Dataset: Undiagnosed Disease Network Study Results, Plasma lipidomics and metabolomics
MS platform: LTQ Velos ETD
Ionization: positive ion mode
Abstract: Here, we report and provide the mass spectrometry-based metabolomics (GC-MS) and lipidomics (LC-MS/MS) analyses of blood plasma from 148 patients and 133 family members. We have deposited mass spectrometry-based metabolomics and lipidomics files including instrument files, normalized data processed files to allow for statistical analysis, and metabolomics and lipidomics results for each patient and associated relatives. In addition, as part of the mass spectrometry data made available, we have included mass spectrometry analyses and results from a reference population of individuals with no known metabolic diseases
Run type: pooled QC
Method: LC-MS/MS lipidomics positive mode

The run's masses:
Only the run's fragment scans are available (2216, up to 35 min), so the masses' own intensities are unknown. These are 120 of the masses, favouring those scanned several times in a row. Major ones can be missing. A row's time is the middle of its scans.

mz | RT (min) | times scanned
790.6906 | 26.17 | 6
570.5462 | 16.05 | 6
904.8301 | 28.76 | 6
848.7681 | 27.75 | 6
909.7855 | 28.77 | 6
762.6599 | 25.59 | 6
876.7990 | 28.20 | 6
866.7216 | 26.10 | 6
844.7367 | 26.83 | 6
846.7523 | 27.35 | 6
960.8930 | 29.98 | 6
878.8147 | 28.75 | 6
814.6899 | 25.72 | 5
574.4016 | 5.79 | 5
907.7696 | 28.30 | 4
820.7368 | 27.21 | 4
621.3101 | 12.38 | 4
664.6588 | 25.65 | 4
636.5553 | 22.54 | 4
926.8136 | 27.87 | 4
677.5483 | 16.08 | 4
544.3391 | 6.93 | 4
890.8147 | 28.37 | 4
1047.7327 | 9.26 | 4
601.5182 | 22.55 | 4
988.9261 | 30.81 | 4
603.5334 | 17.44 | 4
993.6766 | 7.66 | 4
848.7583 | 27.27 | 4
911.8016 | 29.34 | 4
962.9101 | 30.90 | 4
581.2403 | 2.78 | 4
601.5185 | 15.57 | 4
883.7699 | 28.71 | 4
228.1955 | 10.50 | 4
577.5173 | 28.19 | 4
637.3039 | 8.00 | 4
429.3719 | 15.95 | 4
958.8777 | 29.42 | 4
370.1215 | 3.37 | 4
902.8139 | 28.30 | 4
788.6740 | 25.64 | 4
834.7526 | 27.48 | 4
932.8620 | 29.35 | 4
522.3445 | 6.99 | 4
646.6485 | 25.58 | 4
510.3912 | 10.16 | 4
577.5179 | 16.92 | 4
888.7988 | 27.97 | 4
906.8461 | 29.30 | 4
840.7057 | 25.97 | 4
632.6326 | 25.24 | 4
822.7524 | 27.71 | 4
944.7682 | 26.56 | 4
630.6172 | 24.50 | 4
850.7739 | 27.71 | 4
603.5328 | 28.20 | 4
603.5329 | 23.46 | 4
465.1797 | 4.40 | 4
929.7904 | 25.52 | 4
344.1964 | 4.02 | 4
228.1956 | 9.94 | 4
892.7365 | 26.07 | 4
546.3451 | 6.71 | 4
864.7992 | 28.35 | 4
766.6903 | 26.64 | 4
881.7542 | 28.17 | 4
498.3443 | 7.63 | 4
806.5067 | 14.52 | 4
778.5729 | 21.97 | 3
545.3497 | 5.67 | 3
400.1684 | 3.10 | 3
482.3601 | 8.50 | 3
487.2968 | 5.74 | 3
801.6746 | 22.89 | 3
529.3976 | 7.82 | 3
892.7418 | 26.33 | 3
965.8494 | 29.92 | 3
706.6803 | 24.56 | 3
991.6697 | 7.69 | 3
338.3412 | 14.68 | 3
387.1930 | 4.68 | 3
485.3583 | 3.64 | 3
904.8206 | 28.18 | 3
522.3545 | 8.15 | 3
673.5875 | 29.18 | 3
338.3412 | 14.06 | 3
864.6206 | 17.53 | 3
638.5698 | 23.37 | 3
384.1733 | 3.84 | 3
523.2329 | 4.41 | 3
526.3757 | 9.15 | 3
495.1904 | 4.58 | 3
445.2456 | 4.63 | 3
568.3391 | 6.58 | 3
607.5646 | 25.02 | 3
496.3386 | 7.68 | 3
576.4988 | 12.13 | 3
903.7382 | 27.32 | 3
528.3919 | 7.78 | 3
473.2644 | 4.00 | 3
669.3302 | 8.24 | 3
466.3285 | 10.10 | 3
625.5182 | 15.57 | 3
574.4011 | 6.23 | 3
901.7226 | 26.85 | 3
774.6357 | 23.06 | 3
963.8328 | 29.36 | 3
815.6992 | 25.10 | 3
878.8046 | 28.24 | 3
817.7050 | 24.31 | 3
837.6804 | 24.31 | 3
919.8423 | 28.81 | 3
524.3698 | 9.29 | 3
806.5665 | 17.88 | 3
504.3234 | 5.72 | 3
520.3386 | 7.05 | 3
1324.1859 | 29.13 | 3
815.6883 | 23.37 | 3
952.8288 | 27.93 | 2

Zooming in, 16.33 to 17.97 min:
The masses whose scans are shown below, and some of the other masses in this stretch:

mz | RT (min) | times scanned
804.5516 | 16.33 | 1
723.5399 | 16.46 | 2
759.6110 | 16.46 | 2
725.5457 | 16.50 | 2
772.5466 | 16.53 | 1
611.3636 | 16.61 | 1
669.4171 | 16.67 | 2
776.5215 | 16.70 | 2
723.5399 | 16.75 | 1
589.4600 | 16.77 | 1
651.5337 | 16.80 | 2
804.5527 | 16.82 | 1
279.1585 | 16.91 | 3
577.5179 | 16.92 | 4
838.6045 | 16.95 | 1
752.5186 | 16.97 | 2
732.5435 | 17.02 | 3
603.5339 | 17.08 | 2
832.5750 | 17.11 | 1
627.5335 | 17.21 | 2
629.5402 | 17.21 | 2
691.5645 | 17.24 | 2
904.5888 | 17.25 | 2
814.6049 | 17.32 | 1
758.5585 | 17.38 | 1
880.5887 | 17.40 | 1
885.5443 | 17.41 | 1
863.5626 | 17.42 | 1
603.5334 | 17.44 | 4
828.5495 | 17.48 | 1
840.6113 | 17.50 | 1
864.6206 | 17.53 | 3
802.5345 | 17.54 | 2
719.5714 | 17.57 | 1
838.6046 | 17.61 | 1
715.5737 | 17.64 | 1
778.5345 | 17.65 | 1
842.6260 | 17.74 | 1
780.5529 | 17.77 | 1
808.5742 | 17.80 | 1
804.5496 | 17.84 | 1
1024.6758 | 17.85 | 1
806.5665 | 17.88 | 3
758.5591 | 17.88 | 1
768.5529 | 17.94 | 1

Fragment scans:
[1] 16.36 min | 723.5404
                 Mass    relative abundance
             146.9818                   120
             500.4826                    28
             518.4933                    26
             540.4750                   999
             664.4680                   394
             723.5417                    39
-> Mass differences fit C3H9N to 664.4680. Fragments: 664.4680 C36H68NNaO6P+, 540.4750 C34H63NNaO2+, 146.9818 C2H5NaO4P+. A weak lead: SM 34:2;O2, C39H77N2O6P, [M+Na]+.

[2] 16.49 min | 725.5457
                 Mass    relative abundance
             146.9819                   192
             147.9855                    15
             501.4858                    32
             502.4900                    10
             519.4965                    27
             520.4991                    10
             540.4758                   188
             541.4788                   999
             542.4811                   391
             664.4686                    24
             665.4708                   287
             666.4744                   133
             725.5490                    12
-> Ion formula probably C39H77N2NaO6P+. What was isolated is the M+2 isotope of that ion.

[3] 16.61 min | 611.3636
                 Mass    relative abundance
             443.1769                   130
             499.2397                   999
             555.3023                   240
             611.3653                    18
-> Mass differences fit C4H8 to 555.3023. Ion formula probably C40H52O3P+.
Possible structures for C40H51O3P [M+H]+ (probability): CC(C)(C)c1ccc(OP(Oc2ccc(-c3ccccc3)cc2)Oc2ccc(C(C)(C)C)cc2C(C)(C)C)c(C(C)(C)C)c1 (in silico), p=0.10 | not listed, p=0.90

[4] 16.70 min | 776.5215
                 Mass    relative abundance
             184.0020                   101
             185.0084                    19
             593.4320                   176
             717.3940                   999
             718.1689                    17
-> The ion is C42H76NNaO8P+. This scan alone may not settle the call. Much of the strong signal is not assigned to this ion.

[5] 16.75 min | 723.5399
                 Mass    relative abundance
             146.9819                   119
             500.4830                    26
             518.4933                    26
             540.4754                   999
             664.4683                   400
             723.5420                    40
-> Mass differences fit C3H9N to 664.4683. Fragments: 664.4683 C36H68NNaO6P+, 146.9819 C2H5NaO4P+. A weak lead: SM 34:2;O2, C39H77N2O6P, [M+Na]+.

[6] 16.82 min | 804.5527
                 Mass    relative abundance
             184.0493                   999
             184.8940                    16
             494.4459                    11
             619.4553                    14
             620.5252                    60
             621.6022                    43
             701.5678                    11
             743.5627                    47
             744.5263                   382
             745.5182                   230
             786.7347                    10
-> Ion formula probably C46H79NO8P+. This scan alone may not settle the call.

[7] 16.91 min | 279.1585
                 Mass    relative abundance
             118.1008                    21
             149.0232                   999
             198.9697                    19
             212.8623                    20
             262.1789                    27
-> C16H23O4+; most likely C16H22O4 as [M+H]+. No structure assigned.
Possible structures for C16H22O4 [M+H]+ (probability): Dibutyl phthalate, CCCCOC(=O)c1ccccc1C(=O)OCCCC, p=0.27 | Diisobutyl phthalate, CC(C)COC(=O)c1ccccc1C(=O)OCC(C)C, p=0.08 | Octyl hydrogen phthalate, CCCCCCCCOC(=O)c1ccccc1C(=O)O, p=0.07 | not listed, p=0.58

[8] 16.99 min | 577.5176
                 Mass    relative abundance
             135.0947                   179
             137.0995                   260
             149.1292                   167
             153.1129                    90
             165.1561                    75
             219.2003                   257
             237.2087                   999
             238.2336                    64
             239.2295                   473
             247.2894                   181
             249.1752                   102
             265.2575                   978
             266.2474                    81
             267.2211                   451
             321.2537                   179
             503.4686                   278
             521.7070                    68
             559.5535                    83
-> Ion formula probably C37H69O4+. This scan alone may not settle the call.

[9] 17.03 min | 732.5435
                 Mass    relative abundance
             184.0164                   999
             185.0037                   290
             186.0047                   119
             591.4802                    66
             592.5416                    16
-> Ion formula probably C40H77NO8P+. What was isolated is the M+2 isotope of that ion.

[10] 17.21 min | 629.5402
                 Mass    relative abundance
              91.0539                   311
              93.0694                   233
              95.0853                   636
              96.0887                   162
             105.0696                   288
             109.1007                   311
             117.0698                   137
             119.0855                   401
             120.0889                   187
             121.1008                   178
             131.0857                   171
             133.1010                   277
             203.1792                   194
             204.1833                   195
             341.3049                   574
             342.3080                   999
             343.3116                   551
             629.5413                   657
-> Ion formula probably C41H71O4+. What was isolated is the M+2 isotope of that ion.

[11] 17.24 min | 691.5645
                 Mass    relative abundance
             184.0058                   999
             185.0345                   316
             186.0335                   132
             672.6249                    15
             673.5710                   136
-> Reads as inorganic or metal-containing ion. This scan alone may not settle the call.

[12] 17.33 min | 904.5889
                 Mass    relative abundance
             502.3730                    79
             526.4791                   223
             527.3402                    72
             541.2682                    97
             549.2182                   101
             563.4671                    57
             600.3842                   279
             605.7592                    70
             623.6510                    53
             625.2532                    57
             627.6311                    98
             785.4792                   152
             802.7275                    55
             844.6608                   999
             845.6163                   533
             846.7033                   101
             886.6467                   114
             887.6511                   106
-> Ion formula probably C47H87NO13P+.

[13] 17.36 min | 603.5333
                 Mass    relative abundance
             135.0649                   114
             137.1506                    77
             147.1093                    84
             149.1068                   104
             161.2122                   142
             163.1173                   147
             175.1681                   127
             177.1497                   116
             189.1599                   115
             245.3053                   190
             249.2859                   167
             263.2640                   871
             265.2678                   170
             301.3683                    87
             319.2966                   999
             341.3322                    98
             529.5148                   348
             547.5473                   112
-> Ion formula probably C39H71O4+.

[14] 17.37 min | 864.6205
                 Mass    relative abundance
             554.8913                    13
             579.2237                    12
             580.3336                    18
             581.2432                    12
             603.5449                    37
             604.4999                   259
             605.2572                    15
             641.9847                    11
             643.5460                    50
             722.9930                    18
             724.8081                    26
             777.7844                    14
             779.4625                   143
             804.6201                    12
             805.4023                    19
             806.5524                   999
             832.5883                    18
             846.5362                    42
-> Ion formula probably C46H90NO11S+. This scan alone may not settle the call.

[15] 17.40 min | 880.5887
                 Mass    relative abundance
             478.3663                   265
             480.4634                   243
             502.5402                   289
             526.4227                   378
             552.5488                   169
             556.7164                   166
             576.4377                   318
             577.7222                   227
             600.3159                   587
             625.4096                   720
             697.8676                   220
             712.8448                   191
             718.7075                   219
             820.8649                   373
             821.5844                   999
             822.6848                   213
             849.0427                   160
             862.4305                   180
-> Ion formula probably C45H87NO13P+.

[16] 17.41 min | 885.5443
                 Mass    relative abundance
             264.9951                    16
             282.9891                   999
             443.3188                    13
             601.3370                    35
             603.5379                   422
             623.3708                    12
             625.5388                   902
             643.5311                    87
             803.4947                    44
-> Ion formula probably C45H83NaO13P+. This scan alone may not settle the call.

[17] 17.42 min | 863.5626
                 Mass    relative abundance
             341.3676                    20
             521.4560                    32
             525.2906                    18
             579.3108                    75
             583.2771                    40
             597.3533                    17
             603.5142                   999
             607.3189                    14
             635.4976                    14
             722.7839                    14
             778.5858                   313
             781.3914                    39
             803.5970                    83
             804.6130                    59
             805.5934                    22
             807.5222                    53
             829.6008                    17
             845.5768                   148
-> Ion formula probably C45H84O13P+. This scan alone may not settle the call.

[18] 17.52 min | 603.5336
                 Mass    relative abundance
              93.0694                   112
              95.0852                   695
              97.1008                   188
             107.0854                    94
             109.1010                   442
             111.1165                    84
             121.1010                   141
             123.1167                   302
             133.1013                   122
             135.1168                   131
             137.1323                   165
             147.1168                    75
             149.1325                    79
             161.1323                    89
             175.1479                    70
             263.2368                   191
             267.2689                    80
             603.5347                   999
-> Peaks explained: 109.1010 C8H13+, 95.0852 C7H11+. C39H71O4+; most likely C39H72O5 as [M+H-H2O]+. No structure assigned.

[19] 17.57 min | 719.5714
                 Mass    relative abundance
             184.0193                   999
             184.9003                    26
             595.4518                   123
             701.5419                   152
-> Ion formula probably C39H80N2O7P+. This scan alone may not settle the call.

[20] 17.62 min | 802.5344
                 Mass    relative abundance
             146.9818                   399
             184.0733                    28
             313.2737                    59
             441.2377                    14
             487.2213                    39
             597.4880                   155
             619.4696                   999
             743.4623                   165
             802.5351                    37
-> C44H78NNaO8P+; most likely C44H78NO8P as [M+Na]+. No structure assigned.

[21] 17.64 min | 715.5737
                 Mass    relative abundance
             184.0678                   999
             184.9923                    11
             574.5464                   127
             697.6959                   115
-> Ion formula probably C40H80N2O6P+. This scan alone may not settle the call.

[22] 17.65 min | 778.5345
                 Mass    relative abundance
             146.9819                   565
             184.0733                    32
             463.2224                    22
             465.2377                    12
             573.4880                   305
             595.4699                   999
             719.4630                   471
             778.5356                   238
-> Mass differences fit C3H9N to 719.4630. Ion formula probably C42H78NNaO8P+. Class: Glycerophospholipids.

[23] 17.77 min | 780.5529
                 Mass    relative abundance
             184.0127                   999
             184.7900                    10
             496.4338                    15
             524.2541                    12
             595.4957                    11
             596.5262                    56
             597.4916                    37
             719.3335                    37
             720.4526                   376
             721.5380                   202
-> Probably PC 36:5, C44H78NO8P, as [M+H]+. This scan alone may not settle the call.

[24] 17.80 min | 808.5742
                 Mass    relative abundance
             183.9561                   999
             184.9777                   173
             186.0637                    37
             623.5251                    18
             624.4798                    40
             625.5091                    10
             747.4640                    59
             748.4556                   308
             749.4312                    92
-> Ion formula probably C46H81NO8P+. What was isolated is the M+2 isotope of that ion.

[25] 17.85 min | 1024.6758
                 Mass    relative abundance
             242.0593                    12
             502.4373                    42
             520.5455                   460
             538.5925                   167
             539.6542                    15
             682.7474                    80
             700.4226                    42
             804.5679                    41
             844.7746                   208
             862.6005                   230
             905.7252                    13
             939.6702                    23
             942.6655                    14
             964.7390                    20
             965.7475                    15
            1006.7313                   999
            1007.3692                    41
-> Ion formula probably C52H98NO18+. This scan alone may not settle the call. Much of the strong signal is not assigned to this ion.

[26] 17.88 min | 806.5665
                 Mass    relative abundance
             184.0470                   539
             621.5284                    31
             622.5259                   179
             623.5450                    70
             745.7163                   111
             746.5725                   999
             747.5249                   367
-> Ion formula probably C46H81NO8P+. This scan alone may not settle the call.

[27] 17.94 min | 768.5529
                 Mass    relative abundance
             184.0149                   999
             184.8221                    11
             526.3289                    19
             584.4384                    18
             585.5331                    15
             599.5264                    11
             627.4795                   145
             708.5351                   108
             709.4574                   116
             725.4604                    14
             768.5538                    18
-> Ion formula probably C43H79NO8P+.

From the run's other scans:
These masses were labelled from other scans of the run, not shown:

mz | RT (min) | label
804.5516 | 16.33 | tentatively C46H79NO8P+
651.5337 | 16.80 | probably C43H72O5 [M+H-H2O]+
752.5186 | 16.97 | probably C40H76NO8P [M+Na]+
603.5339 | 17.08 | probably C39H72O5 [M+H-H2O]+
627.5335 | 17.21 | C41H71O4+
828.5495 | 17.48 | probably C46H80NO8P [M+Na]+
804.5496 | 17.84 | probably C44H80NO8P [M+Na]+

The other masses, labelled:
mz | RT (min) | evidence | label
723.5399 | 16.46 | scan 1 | tentatively SM 34:2;O2, C39H77N2O6P [M+Na]+
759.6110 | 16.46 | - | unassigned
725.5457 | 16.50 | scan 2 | perhaps an isotope peak of C39H77N2NaO6P+
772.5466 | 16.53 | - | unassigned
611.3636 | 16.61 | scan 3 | tentatively C40H52O3P+
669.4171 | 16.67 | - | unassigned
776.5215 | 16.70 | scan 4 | probably C42H76NNaO8P+ (the spectrum may be mixed)
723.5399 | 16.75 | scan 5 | tentatively SM 34:2;O2, C39H77N2O6P [M+Na]+
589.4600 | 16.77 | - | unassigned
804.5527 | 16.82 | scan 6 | tentatively C46H79NO8P+
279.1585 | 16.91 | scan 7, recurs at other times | probably C16H22O4 [M+H]+ (perhaps background, or a peak's tail)
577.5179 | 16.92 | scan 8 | tentatively C37H69O4+
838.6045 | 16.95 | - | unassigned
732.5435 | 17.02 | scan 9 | perhaps an isotope peak of C40H77NO8P+
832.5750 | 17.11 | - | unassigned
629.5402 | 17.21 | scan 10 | perhaps an isotope peak of C41H71O4+
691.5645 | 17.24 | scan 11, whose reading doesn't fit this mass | unassigned
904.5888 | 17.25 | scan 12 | tentatively C47H87NO13P+
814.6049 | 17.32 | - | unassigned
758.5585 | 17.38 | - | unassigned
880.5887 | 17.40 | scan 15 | tentatively C45H87NO13P+
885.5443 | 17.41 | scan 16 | tentatively C45H83NaO13P+
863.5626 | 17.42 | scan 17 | tentatively C45H84O13P+
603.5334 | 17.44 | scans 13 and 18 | probably C39H72O5 [M+H-H2O]+
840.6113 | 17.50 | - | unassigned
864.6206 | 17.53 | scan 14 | tentatively C46H90NO11S+
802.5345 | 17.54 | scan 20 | probably C44H78NO8P [M+Na]+
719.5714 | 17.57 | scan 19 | tentatively C39H80N2O7P+
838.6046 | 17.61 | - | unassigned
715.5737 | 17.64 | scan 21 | tentatively C40H80N2O6P+
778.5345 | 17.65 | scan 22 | tentatively C42H78NNaO8P+
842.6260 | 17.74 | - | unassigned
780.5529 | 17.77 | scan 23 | likely PC 36:5, C44H78NO8P [M+H]+
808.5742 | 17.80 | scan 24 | perhaps an isotope peak of C46H81NO8P+
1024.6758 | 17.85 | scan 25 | tentatively C52H98NO18+ (the spectrum may be mixed)
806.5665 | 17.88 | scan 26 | tentatively C46H81NO8P+
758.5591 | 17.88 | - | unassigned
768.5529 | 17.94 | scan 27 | tentatively C43H79NO8P+